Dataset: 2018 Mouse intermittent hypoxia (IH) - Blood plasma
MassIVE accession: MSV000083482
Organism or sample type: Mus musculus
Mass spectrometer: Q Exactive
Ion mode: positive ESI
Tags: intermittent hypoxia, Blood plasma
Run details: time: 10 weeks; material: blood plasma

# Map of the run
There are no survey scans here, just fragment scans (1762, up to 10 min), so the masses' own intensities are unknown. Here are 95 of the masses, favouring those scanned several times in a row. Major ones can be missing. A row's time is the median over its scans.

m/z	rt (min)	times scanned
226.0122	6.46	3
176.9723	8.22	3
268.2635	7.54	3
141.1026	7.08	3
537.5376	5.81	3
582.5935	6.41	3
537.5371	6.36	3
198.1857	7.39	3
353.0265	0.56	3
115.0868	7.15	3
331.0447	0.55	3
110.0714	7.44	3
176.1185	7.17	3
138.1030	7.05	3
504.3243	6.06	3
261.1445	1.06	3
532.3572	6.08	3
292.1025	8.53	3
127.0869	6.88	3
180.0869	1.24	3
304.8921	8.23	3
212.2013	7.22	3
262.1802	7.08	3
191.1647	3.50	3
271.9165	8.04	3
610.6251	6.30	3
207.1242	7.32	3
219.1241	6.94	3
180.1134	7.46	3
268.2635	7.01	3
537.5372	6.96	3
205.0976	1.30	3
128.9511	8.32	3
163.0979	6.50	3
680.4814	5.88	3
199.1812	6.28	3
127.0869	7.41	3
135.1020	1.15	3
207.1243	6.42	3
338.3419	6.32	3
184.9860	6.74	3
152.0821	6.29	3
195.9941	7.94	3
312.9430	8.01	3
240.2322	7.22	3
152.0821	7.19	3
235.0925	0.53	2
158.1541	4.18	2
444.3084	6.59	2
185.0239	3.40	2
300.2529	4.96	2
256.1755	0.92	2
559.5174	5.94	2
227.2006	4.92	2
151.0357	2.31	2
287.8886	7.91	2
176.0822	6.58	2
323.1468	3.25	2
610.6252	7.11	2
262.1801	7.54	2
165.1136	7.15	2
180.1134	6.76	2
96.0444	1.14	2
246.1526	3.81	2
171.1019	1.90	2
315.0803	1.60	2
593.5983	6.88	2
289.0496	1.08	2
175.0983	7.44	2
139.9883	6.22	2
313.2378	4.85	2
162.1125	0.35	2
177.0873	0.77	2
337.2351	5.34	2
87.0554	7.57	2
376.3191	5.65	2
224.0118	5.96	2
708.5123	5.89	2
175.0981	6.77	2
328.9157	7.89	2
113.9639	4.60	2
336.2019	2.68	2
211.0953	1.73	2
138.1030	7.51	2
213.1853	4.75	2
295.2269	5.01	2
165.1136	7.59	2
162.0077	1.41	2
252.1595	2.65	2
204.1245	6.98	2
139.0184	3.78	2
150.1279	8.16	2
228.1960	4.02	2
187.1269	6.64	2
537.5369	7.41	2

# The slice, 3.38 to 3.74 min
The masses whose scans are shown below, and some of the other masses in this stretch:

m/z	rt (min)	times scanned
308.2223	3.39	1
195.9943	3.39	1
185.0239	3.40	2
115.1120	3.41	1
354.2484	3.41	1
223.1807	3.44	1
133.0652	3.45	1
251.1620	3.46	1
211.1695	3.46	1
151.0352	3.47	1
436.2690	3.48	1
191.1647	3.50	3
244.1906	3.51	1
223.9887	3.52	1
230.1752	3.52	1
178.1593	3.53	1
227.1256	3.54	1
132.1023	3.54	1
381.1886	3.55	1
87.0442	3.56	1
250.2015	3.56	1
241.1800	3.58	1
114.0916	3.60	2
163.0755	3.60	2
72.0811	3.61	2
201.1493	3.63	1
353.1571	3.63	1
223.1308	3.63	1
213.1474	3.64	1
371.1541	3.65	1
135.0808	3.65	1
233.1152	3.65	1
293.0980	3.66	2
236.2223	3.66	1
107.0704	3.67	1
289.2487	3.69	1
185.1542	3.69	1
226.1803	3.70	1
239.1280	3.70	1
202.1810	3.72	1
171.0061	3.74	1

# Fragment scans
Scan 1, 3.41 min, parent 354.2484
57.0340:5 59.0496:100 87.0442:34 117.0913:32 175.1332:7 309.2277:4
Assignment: C16H36NO7+; most likely C16H32O7 as [M+NH4]+. No structure assigned.
Structure candidates for C16H32O7 [M+NH4]+, most likely first: CC(O)COC(C)COC(C)COC(C)COC(C)COC=O (in silico) 0.11; CC(COC(C)COC(C)COC(C)COC(C)CO)OC=O (in silico) 0.05; other 0.84
Peak formulas, by exact mass: 309.2277 = C15H33O6+ loss of CH3NO; 175.1332 = C9H19O3+ loss of C7H17NO4; 117.0913 = C6H13O2+; 87.0442 = C4H7O2+; 59.0496 = C3H7O+; 57.0340 = C3H5O+

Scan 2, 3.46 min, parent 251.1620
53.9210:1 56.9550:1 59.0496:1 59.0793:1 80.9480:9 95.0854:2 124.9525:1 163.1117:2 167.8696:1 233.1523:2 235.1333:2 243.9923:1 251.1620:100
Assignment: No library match. No formula scored well. Mass differences fit H2O to 233.1523. Low-mass fragments fit 95.0854 C7H11+, 59.0496 C3H7O+.

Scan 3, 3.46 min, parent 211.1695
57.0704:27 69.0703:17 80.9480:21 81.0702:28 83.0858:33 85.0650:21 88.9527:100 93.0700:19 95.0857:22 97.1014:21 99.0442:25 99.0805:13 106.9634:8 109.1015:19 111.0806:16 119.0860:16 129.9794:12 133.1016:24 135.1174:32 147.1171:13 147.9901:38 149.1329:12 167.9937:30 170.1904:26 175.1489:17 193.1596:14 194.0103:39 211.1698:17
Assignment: The ion is C13H23O2+.
Peak formulas, by exact mass: 211.1698 = C13H23O2+ precursor; 193.1596 = C13H21O+ loss of H2O; 175.1489 = C13H19+ loss of 2 H2O; 149.1329 = C11H17+ loss of C2H6O2; 147.1171 = C11H15+; 135.1174 = C10H15+ loss of C3H8O2; 133.1016 = C10H13+; 111.0806 = C7H11O+ loss of C6H12O; 109.1015 = C8H13+ loss of C5H10O2; 99.0805 = C6H11O+ loss of C7H12O; 99.0442 = C5H7O2+ loss of C8H16; 97.1014 = C7H13+ loss of C6H10O2; 95.0857 = C7H11+ loss of C6H12O2; 93.0700 = C7H9+ loss of C6H14O2; 85.0650 = C5H9O+ loss of C8H14O; 83.0858 = C6H11+ loss of C7H12O2; 81.0702 = C6H9+ loss of C7H14O2; 69.0703 = C5H9+ loss of C8H14O2; 57.0704 = C4H9+ loss of C9H14O2

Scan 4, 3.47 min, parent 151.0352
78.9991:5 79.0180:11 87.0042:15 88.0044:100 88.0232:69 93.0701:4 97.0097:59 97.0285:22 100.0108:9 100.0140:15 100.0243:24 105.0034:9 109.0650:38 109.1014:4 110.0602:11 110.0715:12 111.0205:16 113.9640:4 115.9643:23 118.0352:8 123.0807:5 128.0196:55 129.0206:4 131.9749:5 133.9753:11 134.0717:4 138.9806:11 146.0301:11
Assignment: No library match. No formula scored well. Low-mass fragments fit 97.0285 C5H5O2+.

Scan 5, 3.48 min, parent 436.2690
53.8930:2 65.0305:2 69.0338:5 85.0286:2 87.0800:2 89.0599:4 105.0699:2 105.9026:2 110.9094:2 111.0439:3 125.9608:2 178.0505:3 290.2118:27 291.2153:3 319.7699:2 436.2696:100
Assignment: Tentative composition C24H38NO6+.
Peak formulas, by exact mass: 436.2696 = C24H38NO6+ precursor; 290.2118 = C18H28NO2+ loss of C6H10O4; 178.0505 = C9H8NO3+; 111.0439 = C6H7O2+; 105.0699 = C8H9+; 87.0800 = C5H11O+; 85.0286 = C4H5O2+; 69.0338 = C4H5O+

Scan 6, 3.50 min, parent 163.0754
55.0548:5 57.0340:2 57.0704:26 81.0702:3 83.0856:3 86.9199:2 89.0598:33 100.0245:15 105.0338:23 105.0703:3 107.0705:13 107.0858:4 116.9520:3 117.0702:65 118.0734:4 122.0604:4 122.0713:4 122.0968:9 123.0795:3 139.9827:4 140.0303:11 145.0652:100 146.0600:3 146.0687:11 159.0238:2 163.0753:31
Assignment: C10H11O2+; most likely C10H10O2 as [M+H]+. No structure assigned.
Peak formulas, by exact mass: 163.0753 = C10H11O2+ precursor; 145.0652 = C10H9O+ loss of H2O; 117.0702 = C9H9+ loss of CH2O2; 107.0858 = C8H11+ loss of C2O2; 105.0338 = C7H5O+ loss of C3H6O; 55.0548 = C4H7+ loss of C6H4O2

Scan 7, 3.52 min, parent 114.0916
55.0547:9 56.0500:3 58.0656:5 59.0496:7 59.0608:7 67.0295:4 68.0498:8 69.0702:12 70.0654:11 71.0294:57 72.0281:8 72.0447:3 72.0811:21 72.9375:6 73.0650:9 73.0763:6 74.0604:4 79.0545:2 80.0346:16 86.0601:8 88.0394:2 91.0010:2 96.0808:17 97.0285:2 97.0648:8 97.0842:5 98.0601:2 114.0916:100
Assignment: C6H12NO+; most likely C6H11NO as [M+H]+. No structure assigned.
Peak formulas, by exact mass: 114.0916 = C6H12NO+ precursor; 97.0648 = C6H9O+ loss of NH3; 96.0808 = C6H10N+ loss of H2O; 86.0601 = C4H8NO+ loss of C2H4; 79.0545 = C6H7+ loss of H2O + NH3; 74.0604 = C3H8NO+ loss of C3H4; 73.0650 = C4H9O+ loss of C2H3N; 72.0811 = C4H10N+ loss of C2H2O; 72.0447 = C3H6NO+ loss of C3H6; 70.0654 = C4H8N+ loss of C2H4O; 69.0702 = C5H9+ loss of CH3NO; 68.0498 = C4H6N+ loss of C2H6O; 59.0496 = C3H7O+ loss of C3H5N; 58.0656 = C3H8N+ loss of C3H4O; 56.0500 = C3H6N+ loss of C3H6O; 55.0547 = C4H7+ loss of C2H5NO

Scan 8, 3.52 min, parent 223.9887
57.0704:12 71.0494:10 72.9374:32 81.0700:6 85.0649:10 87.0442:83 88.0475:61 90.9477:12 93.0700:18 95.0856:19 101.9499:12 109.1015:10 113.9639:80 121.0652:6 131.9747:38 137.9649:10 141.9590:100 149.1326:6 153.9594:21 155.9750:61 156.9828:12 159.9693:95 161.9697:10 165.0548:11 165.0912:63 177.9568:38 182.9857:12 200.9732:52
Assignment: Reads as inorganic or metal-containing ion.

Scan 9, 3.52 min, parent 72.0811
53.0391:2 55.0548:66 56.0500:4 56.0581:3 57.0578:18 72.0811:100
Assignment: The ion is C4H10N+.
Peak formulas, by exact mass: 72.0811 = C4H10N+ precursor; 56.0500 = C3H6N+ loss of CH4; 55.0548 = C4H7+ loss of NH3

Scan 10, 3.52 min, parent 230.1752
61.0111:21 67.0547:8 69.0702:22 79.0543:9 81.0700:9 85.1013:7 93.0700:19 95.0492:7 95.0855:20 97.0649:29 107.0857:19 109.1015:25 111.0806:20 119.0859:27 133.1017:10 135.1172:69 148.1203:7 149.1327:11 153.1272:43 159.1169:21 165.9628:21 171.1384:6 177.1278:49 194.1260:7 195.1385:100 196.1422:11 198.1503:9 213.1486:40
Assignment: The ion is C12H24NO3+.
Peak formulas, by exact mass: 213.1486 = C12H21O3+ loss of NH3; 198.1503 = C11H20NO2+ loss of CH4O; 195.1385 = C12H19O2+ loss of H2O + NH3; 177.1278 = C12H17O+ loss of 2 H2O + NH3; 171.1384 = C10H19O2+ loss of C2H5NO; 159.1169 = C12H15+; 153.1272 = C10H17O+ loss of C2H7NO2; 149.1327 = C11H17+; 135.1172 = C10H15+; 133.1017 = C10H13+; 119.0859 = C9H11+; 111.0806 = C7H11O+ loss of C5H13NO2; 109.1015 = C8H13+ loss of C4H11NO3; 107.0857 = C8H11+; 97.0649 = C6H9O+ loss of C6H15NO2; 95.0855 = C7H11+ loss of C5H13NO3; 95.0492 = C6H7O+; 93.0700 = C7H9+; 85.1013 = C6H13+ loss of C6H11NO3; 81.0700 = C6H9+ loss of C6H15NO3; 79.0543 = C6H7+; 69.0702 = C5H9+ loss of C7H15NO3; 67.0547 = C5H7+ loss of C7H17NO3

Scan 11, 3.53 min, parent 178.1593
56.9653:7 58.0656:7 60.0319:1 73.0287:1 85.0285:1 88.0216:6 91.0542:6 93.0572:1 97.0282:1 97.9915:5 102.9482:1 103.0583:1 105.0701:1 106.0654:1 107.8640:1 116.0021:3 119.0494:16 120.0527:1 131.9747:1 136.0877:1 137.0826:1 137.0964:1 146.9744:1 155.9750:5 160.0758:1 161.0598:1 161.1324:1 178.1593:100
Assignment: Tentative composition C12H20N+.

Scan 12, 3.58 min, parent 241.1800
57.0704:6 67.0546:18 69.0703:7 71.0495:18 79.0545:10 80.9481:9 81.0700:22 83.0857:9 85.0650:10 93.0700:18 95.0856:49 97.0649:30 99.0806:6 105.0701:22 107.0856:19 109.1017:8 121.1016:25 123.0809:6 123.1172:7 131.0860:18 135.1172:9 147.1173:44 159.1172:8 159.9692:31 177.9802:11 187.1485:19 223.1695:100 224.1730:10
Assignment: The ion is C14H25O3+.
Peak formulas, by exact mass: 223.1695 = C14H23O2+ loss of H2O; 187.1485 = C14H19+ loss of 3 H2O; 159.1172 = C12H15+; 147.1173 = C11H15+; 135.1172 = C10H15+ loss of C4H10O3; 131.0860 = C10H11+; 123.1172 = C9H15+ loss of C5H10O3; 123.0809 = C8H11O+ loss of C6H14O2; 121.1016 = C9H13+ loss of C5H12O3; 109.1017 = C8H13+ loss of C6H12O3; 107.0856 = C8H11+ loss of C6H14O3; 105.0701 = C8H9+; 99.0806 = C6H11O+ loss of C8H14O2; 97.0649 = C6H9O+ loss of C8H16O2; 95.0856 = C7H11+ loss of C7H14O3; 93.0700 = C7H9+ loss of C7H16O3; 85.0650 = C5H9O+ loss of C9H16O2; 83.0857 = C6H11+ loss of C8H14O3; 81.0700 = C6H9+ loss of C8H16O3; 79.0545 = C6H7+ loss of C8H18O3; 71.0495 = C4H7O+ loss of C10H18O2; 69.0703 = C5H9+ loss of C9H16O3; 67.0546 = C5H7+ loss of C9H18O3; 57.0704 = C4H9+ loss of C10H16O3

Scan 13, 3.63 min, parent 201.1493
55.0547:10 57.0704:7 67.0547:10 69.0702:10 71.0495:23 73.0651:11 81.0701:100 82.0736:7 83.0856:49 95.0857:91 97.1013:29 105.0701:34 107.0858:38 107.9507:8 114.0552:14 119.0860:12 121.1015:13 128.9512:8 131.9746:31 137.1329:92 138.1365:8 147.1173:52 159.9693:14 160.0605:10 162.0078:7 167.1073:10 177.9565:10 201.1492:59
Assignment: C11H21O3+; most likely C11H20O3 as [M+H]+. No structure assigned.
Peak formulas, by exact mass: 201.1492 = C11H21O3+ precursor; 167.1073 = C10H15O2+; 147.1173 = C11H15+ loss of 3 H2O; 137.1329 = C10H17+ loss of CH2O2 + H2O; 121.1015 = C9H13+; 119.0860 = C9H11+; 107.0858 = C8H11+; 105.0701 = C8H9+; 97.1013 = C7H13+ loss of C4H8O3; 95.0857 = C7H11+ loss of C4H10O3; 83.0856 = C6H11+ loss of C5H10O3; 81.0701 = C6H9+ loss of C5H12O3; 73.0651 = C4H9O+ loss of C7H12O2; 71.0495 = C4H7O+ loss of C7H14O2; 69.0702 = C5H9+ loss of C6H12O3; 67.0547 = C5H7+ loss of C6H14O3; 57.0704 = C4H9+ loss of C7H12O3; 55.0547 = C4H7+ loss of C7H14O3

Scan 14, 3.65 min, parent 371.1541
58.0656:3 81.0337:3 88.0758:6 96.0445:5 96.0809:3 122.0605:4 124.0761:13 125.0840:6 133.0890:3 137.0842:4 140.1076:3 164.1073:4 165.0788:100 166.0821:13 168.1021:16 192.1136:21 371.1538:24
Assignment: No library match. Tentative formulas, best first: C19H23N4O2S+ 0.57. Top candidate: [M+H]+ of C19H22N4O2S. If C19H23N4O2S+: peaks explained: 192.1136 C10H14N3O+, 168.1021 C9H14NO2+, 124.0761 C7H10NO+, 96.0445 C5H6NO+, 88.0758 C4H10NO+.

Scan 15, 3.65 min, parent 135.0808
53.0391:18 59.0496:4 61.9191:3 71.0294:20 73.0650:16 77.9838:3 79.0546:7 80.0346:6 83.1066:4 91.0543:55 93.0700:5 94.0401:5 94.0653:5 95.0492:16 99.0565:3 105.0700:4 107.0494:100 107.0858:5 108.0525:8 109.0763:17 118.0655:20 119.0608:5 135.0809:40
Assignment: The ion is C9H11O+.
Peak formulas, by exact mass: 135.0809 = C9H11O+ precursor; 107.0858 = C8H11+ loss of CO; 107.0494 = C7H7O+ loss of C2H4; 95.0492 = C6H7O+ loss of C3H4; 93.0700 = C7H9+ loss of C2H2O; 91.0543 = C7H7+ loss of C2H4O; 79.0546 = C6H7+ loss of C3H4O; 53.0391 = C4H5+ loss of C5H6O

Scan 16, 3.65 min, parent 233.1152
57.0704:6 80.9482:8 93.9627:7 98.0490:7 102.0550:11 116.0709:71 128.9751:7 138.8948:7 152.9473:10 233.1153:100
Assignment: Tentative composition C12H18NaO3+. Another ion of the same compound would help confirm this.

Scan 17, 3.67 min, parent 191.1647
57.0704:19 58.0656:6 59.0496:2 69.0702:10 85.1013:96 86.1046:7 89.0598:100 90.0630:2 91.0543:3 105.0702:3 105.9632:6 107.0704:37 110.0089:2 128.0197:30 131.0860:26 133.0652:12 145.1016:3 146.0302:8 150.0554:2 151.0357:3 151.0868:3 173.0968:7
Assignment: C10H23O3+; most likely C10H22O3 as [M+H]+. No structure assigned. Likely class: Organooxygen compounds.
Structure candidates for C10H22O3 [M+H]+, most likely first: 2-[2-(4-methylpentoxy)ethoxy]ethanol, CC(C)CCCOCCOCCO 0.07; 2-[2-(Hexyloxy)ethoxy]ethanol, CCCCCCOCCOCCO 0.06; other 0.87
Peak formulas, by exact mass: 107.0704 = C4H11O3+ loss of C6H12; 89.0598 = C4H9O2+ loss of C6H14O; 85.1013 = C6H13+ loss of C4H10O3; 69.0702 = C5H9+; 57.0704 = C4H9+ loss of C6H14O3

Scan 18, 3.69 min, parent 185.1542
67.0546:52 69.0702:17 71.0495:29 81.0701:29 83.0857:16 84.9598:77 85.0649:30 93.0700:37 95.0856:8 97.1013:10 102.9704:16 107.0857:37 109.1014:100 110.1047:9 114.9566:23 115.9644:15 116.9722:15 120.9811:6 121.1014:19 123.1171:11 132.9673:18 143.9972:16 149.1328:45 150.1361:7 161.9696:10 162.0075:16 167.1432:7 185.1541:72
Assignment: The ion is C11H21O2+.
Structure candidates, most likely first: undecane-2,10-dione, CC(=O)CCCCCCCC(C)=O as [M+H]+ 0.11; 4,6-dihydroxy-9-methyldecan-2-one, CC(=O)CC(O)CC(O)CCC(C)C as [M+H-H2O]+ 0.04; other 0.85
Peak formulas, by exact mass: 185.1541 = C11H21O2+ precursor; 167.1432 = C11H19O+ loss of H2O; 149.1328 = C11H17+ loss of 2 H2O; 123.1171 = C9H15+ loss of C2H6O2; 121.1014 = C9H13+; 109.1014 = C8H13+ loss of C3H8O2; 107.0857 = C8H11+; 97.1013 = C7H13+ loss of C4H8O2; 95.0856 = C7H11+ loss of C4H10O2; 93.0700 = C7H9+; 85.0649 = C5H9O+ loss of C6H12O; 83.0857 = C6H11+ loss of C5H10O2; 81.0701 = C6H9+ loss of C5H12O2; 71.0495 = C4H7O+ loss of C7H14O; 69.0702 = C5H9+ loss of C6H12O2; 67.0546 = C5H7+ loss of C6H14O2

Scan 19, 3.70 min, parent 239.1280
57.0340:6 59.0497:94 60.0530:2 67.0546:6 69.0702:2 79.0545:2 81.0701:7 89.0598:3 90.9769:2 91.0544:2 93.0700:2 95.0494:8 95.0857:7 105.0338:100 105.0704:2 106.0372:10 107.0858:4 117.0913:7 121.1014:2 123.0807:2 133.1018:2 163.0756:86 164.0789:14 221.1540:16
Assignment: C13H19O4+; most likely C13H18O4 as [M+H]+. No structure assigned. Likely class: Benzene and substituted derivatives.
Peak formulas, by exact mass: 163.0756 = C10H11O2+ loss of C3H8O2; 117.0913 = C6H13O2+ loss of C7H6O2; 105.0338 = C7H5O+ loss of C6H14O3; 95.0857 = C7H11+ loss of C6H8O4; 95.0494 = C6H7O+ loss of C7H12O3; 81.0701 = C6H9+ loss of C7H10O4; 67.0546 = C5H7+ loss of C8H12O4; 59.0497 = C3H7O+ loss of C10H12O3; 57.0340 = C3H5O+ loss of C10H14O3

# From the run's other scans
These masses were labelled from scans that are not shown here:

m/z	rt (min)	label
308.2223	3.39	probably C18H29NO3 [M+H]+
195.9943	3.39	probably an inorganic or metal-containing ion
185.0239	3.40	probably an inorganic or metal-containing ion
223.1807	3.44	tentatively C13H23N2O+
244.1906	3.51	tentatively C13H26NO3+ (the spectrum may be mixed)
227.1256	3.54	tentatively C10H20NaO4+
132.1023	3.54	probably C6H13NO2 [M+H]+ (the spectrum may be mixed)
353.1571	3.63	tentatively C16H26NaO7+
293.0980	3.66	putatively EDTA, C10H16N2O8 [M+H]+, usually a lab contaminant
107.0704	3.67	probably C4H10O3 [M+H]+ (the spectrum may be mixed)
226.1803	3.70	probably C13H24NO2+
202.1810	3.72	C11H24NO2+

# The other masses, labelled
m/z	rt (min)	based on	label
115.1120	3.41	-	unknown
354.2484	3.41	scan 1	probably C16H32O7 [M+NH4]+
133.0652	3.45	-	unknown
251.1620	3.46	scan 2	unknown
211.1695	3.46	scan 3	C13H23O2+
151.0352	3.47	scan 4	unknown
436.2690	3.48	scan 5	tentatively C24H38NO6+
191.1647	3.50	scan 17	probably C10H22O3 [M+H]+
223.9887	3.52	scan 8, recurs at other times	probably an inorganic or metal-containing ion (perhaps background, or a peak's tail)
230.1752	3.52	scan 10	C12H24NO3+
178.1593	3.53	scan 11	tentatively C12H20N+
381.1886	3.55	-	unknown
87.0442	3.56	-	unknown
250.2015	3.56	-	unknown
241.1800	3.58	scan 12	C14H25O3+
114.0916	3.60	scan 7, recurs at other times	probably C6H11NO [M+H]+ (perhaps background, or a peak's tail)
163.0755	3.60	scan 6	probably C10H10O2 [M+H]+
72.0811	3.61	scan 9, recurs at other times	C4H10N+ (perhaps background, or a peak's tail)
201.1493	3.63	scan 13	probably C11H20O3 [M+H]+
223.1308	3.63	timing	probably [M+Na]+ of the molecule that gives 201.1493 (C11H20O3)
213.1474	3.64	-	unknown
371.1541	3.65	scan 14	unknown
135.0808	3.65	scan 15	C9H11O+
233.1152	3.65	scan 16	tentatively C12H18NaO3+
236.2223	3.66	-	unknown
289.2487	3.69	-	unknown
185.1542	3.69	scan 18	C11H21O2+
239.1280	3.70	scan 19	probably C13H18O4 [M+H]+
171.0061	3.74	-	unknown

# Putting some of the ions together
- At 3.63 min, 2 masses probably come from one molecule, C11H20O3: 201.1493 [M+H]+ and 223.1308 [M+Na]+.